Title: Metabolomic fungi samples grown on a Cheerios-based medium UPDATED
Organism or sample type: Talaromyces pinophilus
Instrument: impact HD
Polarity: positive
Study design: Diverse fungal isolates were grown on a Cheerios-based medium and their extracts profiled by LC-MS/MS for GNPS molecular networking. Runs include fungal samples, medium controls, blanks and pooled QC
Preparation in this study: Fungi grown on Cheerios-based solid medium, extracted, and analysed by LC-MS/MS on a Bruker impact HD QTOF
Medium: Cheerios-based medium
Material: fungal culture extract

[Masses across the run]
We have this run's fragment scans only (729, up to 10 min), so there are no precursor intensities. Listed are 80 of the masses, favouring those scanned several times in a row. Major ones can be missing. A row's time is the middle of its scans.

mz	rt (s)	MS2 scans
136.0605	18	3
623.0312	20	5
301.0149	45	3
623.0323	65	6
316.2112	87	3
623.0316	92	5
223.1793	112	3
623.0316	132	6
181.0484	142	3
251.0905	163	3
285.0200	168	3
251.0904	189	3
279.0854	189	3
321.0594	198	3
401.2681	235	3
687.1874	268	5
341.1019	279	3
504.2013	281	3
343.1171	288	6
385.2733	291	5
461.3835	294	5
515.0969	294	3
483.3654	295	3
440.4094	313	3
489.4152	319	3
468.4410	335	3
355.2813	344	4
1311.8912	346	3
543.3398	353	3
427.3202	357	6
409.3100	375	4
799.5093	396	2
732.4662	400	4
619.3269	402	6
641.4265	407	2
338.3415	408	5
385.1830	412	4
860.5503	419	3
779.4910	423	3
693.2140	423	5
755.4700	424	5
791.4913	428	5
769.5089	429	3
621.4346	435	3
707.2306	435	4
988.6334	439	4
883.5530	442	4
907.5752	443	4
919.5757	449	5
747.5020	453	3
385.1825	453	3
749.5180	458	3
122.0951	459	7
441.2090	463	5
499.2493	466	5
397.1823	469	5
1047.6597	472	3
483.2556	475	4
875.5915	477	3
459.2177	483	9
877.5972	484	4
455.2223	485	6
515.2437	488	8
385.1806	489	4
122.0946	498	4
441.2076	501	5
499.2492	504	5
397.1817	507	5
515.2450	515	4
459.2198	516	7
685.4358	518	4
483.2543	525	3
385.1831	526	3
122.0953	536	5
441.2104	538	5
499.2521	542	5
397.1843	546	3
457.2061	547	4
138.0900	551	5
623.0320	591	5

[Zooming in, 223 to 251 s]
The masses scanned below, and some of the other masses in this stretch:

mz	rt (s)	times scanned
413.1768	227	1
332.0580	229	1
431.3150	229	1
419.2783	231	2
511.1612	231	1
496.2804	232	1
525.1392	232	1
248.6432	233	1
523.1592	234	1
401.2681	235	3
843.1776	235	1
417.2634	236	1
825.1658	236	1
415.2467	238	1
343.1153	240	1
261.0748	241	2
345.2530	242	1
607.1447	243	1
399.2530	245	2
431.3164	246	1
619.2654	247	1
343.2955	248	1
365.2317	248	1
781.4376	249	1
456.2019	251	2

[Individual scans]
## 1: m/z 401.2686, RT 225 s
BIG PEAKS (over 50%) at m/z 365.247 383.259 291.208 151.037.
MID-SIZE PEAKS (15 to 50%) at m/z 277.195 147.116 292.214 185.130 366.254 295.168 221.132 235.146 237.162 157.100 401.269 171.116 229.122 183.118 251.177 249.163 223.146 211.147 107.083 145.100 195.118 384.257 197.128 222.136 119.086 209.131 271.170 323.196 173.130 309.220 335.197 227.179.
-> Tentative composition C25H37O4+. This scan alone may not settle the call.

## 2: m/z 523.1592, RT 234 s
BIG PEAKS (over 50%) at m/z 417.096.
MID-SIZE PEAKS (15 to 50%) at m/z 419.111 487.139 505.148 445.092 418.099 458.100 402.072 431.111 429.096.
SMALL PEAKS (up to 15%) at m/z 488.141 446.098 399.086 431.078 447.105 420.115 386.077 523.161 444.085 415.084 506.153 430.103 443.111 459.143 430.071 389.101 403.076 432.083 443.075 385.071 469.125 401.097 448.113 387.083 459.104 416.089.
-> Tentative composition C28H27O10+.
Peaks: m/z 386.077 C23H14O6+•; m/z 389.101 C23H17O6+; m/z 401.097 C24H17O6+; m/z 402.072 C23H14O7+•; m/z 417.096 C24H17O7+; m/z 419.111 C24H19O7+; m/z 429.096 C25H17O7+; m/z 431.111 C25H19O7+ (loss of C3H8O3); m/z 443.075 C25H15O8+; m/z 443.111 C26H19O7+; m/z 447.105 C25H19O8+ (loss of C3H8O2); m/z 459.143 C27H23O7+ (loss of CH2O2 + H2O); m/z 469.125 C28H21O7+ (loss of 3 H2O); m/z 505.148 C28H25O9+ (loss of H2O); m/z 523.161 C28H27O10+ (precursor)

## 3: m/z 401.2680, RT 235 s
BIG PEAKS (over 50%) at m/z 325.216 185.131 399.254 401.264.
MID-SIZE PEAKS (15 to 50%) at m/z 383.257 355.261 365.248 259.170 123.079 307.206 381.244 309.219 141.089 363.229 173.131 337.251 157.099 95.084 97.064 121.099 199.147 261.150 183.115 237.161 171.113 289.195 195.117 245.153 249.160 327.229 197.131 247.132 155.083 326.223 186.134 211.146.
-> Ion C25H37O4+, likely [M+H]+ of C25H36O4; structure open.
Peaks: m/z 95.084 C7H11+; m/z 97.064 C6H9O+; m/z 121.099 C9H13+; m/z 123.079 C8H11O+; m/z 141.089 C8H13O2+; m/z 157.099 C12H13+; m/z 173.131 C13H17+; m/z 183.115 C14H15+; m/z 185.131 C14H17+; m/z 197.131 C15H17+; m/z 199.147 C15H19+; m/z 211.146 C16H19+; m/z 237.161 C18H21+; m/z 245.153 C16H21O2+; m/z 247.132 C15H19O3+; m/z 309.219 C22H29O+ (loss of C3H8O3); m/z 326.223 C22H30O2+•; m/z 327.229 C22H31O2+ (loss of C3H6O2); m/z 337.251 C24H33O+ (loss of CH2O2 + H2O); m/z 355.261 C24H35O2+ (loss of CH2O2); m/z 383.257 C25H35O3+ (loss of H2O); m/z 401.264 C25H37O4+ (precursor)

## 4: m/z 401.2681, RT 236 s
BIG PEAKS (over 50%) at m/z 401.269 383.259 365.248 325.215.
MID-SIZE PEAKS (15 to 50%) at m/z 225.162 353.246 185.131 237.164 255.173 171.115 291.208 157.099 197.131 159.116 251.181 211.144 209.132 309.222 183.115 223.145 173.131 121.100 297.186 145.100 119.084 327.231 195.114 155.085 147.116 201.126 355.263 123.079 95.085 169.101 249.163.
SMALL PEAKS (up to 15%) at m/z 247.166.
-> Composition C25H37O4+; not identified further.
Peaks: m/z 95.085 C7H11+; m/z 119.084 C9H11+; m/z 121.100 C9H13+; m/z 123.079 C8H11O+; m/z 145.100 C11H13+; m/z 147.116 C11H15+; m/z 155.085 C12H11+; m/z 157.099 C12H13+; m/z 159.116 C12H15+; m/z 169.101 C13H13+; m/z 171.115 C13H15+; m/z 173.131 C13H17+; m/z 183.115 C14H15+; m/z 185.131 C14H17+; m/z 195.114 C15H15+; m/z 197.131 C15H17+; m/z 201.126 C14H17O+; m/z 209.132 C16H17+; m/z 225.162 C17H21+; m/z 237.164 C18H21+; m/z 247.166 C16H23O2+; m/z 255.173 C18H23O+; m/z 291.208 C22H27+; m/z 325.215 C22H29O2+ (loss of C3H8O2); m/z 327.231 C22H31O2+ (loss of C3H6O2); m/z 353.246 C24H33O2+ (loss of CH4O2); m/z 355.263 C24H35O2+ (loss of CH2O2); m/z 401.269 C25H37O4+ (precursor)

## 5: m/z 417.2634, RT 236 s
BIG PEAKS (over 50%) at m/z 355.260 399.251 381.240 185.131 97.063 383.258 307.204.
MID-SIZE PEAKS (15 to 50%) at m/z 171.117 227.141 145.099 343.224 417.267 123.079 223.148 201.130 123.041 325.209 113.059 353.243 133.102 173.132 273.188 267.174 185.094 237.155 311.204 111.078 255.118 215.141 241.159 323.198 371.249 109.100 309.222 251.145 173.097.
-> Tentative composition C25H37O5+.
Peaks: m/z 109.100 C8H13+; m/z 113.059 C6H9O2+; m/z 123.079 C8H11O+; m/z 145.099 C11H13+; m/z 173.132 C13H17+; m/z 185.094 C13H13O+; m/z 185.131 C14H17+; m/z 215.141 C15H19O+; m/z 223.148 C17H19+; m/z 227.141 C16H19O+; m/z 307.204 C22H27O+; m/z 323.198 C22H27O2+; m/z 343.224 C22H31O3+ (loss of C3H6O2); m/z 353.243 C24H33O2+ (loss of CH2O2 + H2O); m/z 355.260 C24H35O2+ (loss of CH2O3); m/z 381.240 C25H33O3+ (loss of 2 H2O); m/z 399.251 C25H35O4+ (loss of H2O)

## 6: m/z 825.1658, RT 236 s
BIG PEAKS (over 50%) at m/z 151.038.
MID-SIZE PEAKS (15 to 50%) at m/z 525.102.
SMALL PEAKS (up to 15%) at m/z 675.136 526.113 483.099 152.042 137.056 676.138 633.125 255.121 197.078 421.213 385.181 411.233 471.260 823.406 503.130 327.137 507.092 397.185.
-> Tentative composition C42H33O18+.
Possible structures for C42H32O18 [M+H]+ (probability): Diazaphilonic acid, Cc1cc(O)cc(O)c1C(=O)OC1(C)C(=O)C=C2C=C(C3C4=C(CC(C(=O)O)C3C(=O)O)OC=C3C(=O)C(C)(OC(=O)c5c(C)cc(O)cc5O)C(=O)C=C34)OC=C2C1=O: 0.43; Cc1cc(O)cc(O)c1C(=O)OC1(C)C(=O)C=C2C=C(C3C4=C(CC(C(=O)O)C3C(=O)O)OC=C3C(=O)C(C)(OC(=O)c5cc(O)cc(O)c5C)C(=O)C=C34)OC=C2C1=O: 0.12; something else: 0.45
Peaks: m/z 151.038 C8H7O3+

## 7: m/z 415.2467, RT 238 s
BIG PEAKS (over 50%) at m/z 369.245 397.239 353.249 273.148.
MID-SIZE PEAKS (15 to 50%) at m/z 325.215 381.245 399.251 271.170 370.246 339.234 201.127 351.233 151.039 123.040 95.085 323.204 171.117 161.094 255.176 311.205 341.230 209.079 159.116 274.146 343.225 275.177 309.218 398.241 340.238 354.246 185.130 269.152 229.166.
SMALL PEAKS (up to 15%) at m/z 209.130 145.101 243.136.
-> Composition C25H35O5+; not identified further.

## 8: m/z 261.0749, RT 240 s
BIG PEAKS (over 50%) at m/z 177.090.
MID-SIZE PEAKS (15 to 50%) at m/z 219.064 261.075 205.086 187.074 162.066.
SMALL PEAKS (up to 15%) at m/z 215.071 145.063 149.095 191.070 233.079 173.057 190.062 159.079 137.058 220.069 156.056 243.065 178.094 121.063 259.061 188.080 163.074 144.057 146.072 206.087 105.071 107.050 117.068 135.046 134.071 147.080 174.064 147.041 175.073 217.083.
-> Composition C14H13O5+; not identified further.
Peaks: m/z 117.068 C9H9+; m/z 137.058 C8H9O2+; m/z 145.063 C10H9O+; m/z 159.079 C11H11O+; m/z 162.066 C10H10O2+•; m/z 163.074 C10H11O2+ (loss of C4H2O3); m/z 177.090 C11H13O2+ (loss of C3O3); m/z 187.074 C12H11O2+ (loss of C2H2O3); m/z 219.064 C12H11O4+ (loss of C2H2O); m/z 233.079 C13H13O4+ (loss of CO); m/z 243.065 C14H11O4+ (loss of H2O); m/z 261.075 C14H13O5+ (precursor)

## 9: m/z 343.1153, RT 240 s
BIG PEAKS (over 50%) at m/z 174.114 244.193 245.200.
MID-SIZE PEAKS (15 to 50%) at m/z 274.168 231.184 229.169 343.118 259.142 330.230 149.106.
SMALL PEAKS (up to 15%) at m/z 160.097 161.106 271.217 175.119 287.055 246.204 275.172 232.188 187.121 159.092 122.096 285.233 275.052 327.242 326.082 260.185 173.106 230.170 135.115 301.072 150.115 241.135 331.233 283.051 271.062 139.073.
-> Composition C17H20NaO6+; not identified further. This scan alone may not settle the call. Some main peaks are unassigned, so the spectrum may be mixed.

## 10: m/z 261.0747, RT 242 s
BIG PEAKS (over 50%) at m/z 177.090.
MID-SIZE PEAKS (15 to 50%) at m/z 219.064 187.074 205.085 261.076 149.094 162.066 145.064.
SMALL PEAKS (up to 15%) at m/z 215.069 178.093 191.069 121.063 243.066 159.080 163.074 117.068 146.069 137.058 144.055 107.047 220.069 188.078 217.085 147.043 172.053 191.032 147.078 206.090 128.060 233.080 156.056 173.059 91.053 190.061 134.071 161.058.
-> Composition C14H13O5+; not identified further.
Peaks: m/z 117.068 C9H9+; m/z 121.063 C8H9O+; m/z 137.058 C8H9O2+; m/z 145.064 C10H9O+; m/z 147.043 C9H7O2+; m/z 147.078 C10H11O+; m/z 162.066 C10H10O2+•; m/z 163.074 C10H11O2+ (loss of C4H2O3); m/z 177.090 C11H13O2+ (loss of C3O3); m/z 187.074 C12H11O2+ (loss of C2H2O3); m/z 191.032 C10H7O4+ (loss of C4H6O); m/z 191.069 C11H11O3+ (loss of C3H2O2); m/z 205.085 C12H13O3+ (loss of C2O2); m/z 215.069 C13H11O3+ (loss of CH2O2); m/z 217.085 C13H13O3+ (loss of CO2); m/z 219.064 C12H11O4+ (loss of C2H2O); m/z 261.076 C14H13O5+ (precursor)

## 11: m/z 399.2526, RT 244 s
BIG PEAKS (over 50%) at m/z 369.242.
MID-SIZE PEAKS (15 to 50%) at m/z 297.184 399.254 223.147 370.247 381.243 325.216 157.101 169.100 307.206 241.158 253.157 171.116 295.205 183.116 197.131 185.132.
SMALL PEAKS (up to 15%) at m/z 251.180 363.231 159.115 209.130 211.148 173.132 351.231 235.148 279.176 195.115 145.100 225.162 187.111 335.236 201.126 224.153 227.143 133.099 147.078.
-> Composition C25H35O4+; not identified further.
Peaks: m/z 145.100 C11H13+; m/z 157.101 C12H13+; m/z 159.115 C12H15+; m/z 169.100 C13H13+; m/z 171.116 C13H15+; m/z 173.132 C13H17+; m/z 183.116 C14H15+; m/z 185.132 C14H17+; m/z 187.111 C13H15O+; m/z 195.115 C15H15+; m/z 197.131 C15H17+; m/z 201.126 C14H17O+; m/z 209.130 C16H17+; m/z 211.148 C16H19+; m/z 223.147 C17H19+; m/z 225.162 C17H21+; m/z 227.143 C16H19O+; m/z 241.158 C17H21O+; m/z 253.157 C18H21O+; m/z 295.205 C21H27O+; m/z 297.184 C20H25O2+; m/z 325.216 C22H29O2+ (loss of C3H6O2); m/z 335.236 C24H31O+ (loss of CH2O2 + H2O); m/z 351.231 C24H31O2+ (loss of CH4O2); m/z 363.231 C25H31O2+ (loss of 2 H2O); m/z 369.242 C24H33O3+ (loss of CH2O); m/z 399.254 C25H35O4+ (precursor)

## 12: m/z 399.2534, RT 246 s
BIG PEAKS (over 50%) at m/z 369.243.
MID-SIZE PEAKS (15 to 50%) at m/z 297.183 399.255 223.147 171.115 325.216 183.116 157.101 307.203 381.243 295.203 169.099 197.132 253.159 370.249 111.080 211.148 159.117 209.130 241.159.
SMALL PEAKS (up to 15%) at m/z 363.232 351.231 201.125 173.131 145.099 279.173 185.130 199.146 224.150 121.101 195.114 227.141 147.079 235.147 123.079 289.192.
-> Composition C25H35O4+; not identified further.
Peaks: m/z 111.080 C7H11O+; m/z 121.101 C9H13+; m/z 123.079 C8H11O+; m/z 147.079 C10H11O+; m/z 157.101 C12H13+; m/z 169.099 C13H13+; m/z 171.115 C13H15+; m/z 173.131 C13H17+; m/z 183.116 C14H15+; m/z 185.130 C14H17+; m/z 195.114 C15H15+; m/z 197.132 C15H17+; m/z 199.146 C15H19+; m/z 201.125 C14H17O+; m/z 209.130 C16H17+; m/z 223.147 C17H19+; m/z 227.141 C16H19O+; m/z 235.147 C18H19+; m/z 279.173 C20H23O+; m/z 289.192 C22H25+; m/z 295.203 C21H27O+; m/z 297.183 C20H25O2+; m/z 307.203 C22H27O+ (loss of C3H8O3); m/z 325.216 C22H29O2+ (loss of C3H6O2); m/z 351.231 C24H31O2+ (loss of CH4O2); m/z 399.255 C25H35O4+ (precursor)

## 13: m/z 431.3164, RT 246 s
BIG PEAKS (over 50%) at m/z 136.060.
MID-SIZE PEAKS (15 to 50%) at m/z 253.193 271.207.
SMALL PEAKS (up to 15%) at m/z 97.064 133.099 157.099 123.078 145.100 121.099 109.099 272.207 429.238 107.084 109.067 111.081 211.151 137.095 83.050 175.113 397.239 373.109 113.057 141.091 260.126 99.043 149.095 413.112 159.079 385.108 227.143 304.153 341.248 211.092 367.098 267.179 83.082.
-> Tentative composition C27H43O4+. This scan alone may not settle the call.

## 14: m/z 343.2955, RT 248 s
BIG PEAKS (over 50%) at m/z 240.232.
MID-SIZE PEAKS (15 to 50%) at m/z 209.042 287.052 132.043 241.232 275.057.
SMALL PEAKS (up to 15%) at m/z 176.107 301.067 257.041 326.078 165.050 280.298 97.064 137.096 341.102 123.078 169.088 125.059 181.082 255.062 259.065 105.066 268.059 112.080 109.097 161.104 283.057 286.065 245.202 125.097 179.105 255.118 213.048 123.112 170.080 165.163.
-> Tentative composition C19H39N2O3+.

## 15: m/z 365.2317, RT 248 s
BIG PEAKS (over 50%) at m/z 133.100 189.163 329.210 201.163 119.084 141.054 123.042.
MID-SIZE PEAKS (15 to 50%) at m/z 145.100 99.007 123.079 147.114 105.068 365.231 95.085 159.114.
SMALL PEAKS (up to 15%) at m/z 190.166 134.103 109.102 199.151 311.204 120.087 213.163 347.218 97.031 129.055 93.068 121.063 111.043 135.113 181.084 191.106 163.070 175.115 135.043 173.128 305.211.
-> Ion C21H33O5+, likely [M+H]+ of C21H32O5; structure open. Likely class: Naphthopyrans.
Possible structures for C21H32O5 [M+H]+ (probability): Talarolutin B, CC1CC(=O)C2=C(O1)OC1(C)CCC3C(C)(C)C(O)CC(O)C3(C)C1C2: 0.44; CC1CC(=O)C2=C(O1)OC1(C)C(O)CC3C(C)(C)C(O)CCC3(C)C1C2: 0.20; something else: 0.36
Peaks: m/z 95.085 C7H11+; m/z 99.007 C4H3O3+; m/z 111.043 C6H7O2+; m/z 119.084 C9H11+; m/z 121.063 C8H9O+; m/z 123.079 C8H11O+; m/z 129.055 C6H9O3+; m/z 133.100 C10H13+; m/z 135.043 C8H7O2+; m/z 141.054 C7H9O3+; m/z 145.100 C11H13+; m/z 181.084 C10H13O3+; m/z 189.163 C14H21+; m/z 191.106 C12H15O2+; m/z 201.163 C15H21+; m/z 213.163 C16H21+; m/z 329.210 C21H29O3+ (loss of 2 H2O); m/z 347.218 C21H31O4+ (loss of H2O); m/z 365.231 C21H33O5+ (precursor)

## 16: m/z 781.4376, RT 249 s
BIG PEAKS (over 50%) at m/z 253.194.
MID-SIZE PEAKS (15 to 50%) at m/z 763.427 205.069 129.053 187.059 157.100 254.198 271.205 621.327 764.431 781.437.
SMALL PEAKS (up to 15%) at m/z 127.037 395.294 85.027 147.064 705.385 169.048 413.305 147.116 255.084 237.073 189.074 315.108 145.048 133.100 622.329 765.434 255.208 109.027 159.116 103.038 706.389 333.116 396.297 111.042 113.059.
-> Ion C41H65O14+, likely [M+H]+ of C41H64O14; structure open.
Peaks: m/z 85.027 C4H5O2+; m/z 103.038 C4H7O3+; m/z 109.027 C6H5O2+; m/z 113.059 C6H9O2+; m/z 127.037 C6H7O3+; m/z 129.053 C6H9O3+; m/z 133.100 C10H13+; m/z 145.048 C6H9O4+; m/z 147.064 C6H11O4+; m/z 147.116 C11H15+; m/z 157.100 C12H13+; m/z 159.116 C12H15+; m/z 169.048 C8H9O4+; m/z 187.059 C8H11O5+; m/z 189.074 C8H13O5+; m/z 205.069 C8H13O6+; m/z 237.073 C12H13O5+; m/z 253.194 C19H25+; m/z 255.084 C12H15O6+; m/z 255.208 C19H27+; m/z 271.205 C19H27O+; m/z 333.116 C14H21O9+; m/z 395.294 C27H39O2+; m/z 781.437 C41H65O14+ (precursor)

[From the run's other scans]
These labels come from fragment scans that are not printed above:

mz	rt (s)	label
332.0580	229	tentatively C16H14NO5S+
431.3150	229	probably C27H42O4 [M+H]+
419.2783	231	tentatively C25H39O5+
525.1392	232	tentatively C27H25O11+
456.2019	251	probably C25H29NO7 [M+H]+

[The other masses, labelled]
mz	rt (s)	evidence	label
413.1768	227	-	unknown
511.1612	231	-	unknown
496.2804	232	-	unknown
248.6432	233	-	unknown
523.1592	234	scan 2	tentatively C28H27O10+
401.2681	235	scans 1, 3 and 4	probably C25H36O4 [M+H]+
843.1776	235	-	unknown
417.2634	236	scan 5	tentatively C25H37O5+
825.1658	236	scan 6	tentatively C42H33O18+
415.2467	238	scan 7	probably C25H35O5+
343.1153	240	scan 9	probably C17H20NaO6+ (the spectrum may be mixed)
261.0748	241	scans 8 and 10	C14H13O5+
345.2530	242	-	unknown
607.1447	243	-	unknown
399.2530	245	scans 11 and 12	C25H35O4+
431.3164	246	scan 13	tentatively C27H43O4+
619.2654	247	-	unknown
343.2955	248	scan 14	tentatively C19H39N2O3+
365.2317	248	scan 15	probably C21H32O5 [M+H]+
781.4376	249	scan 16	probably C41H64O14 [M+H]+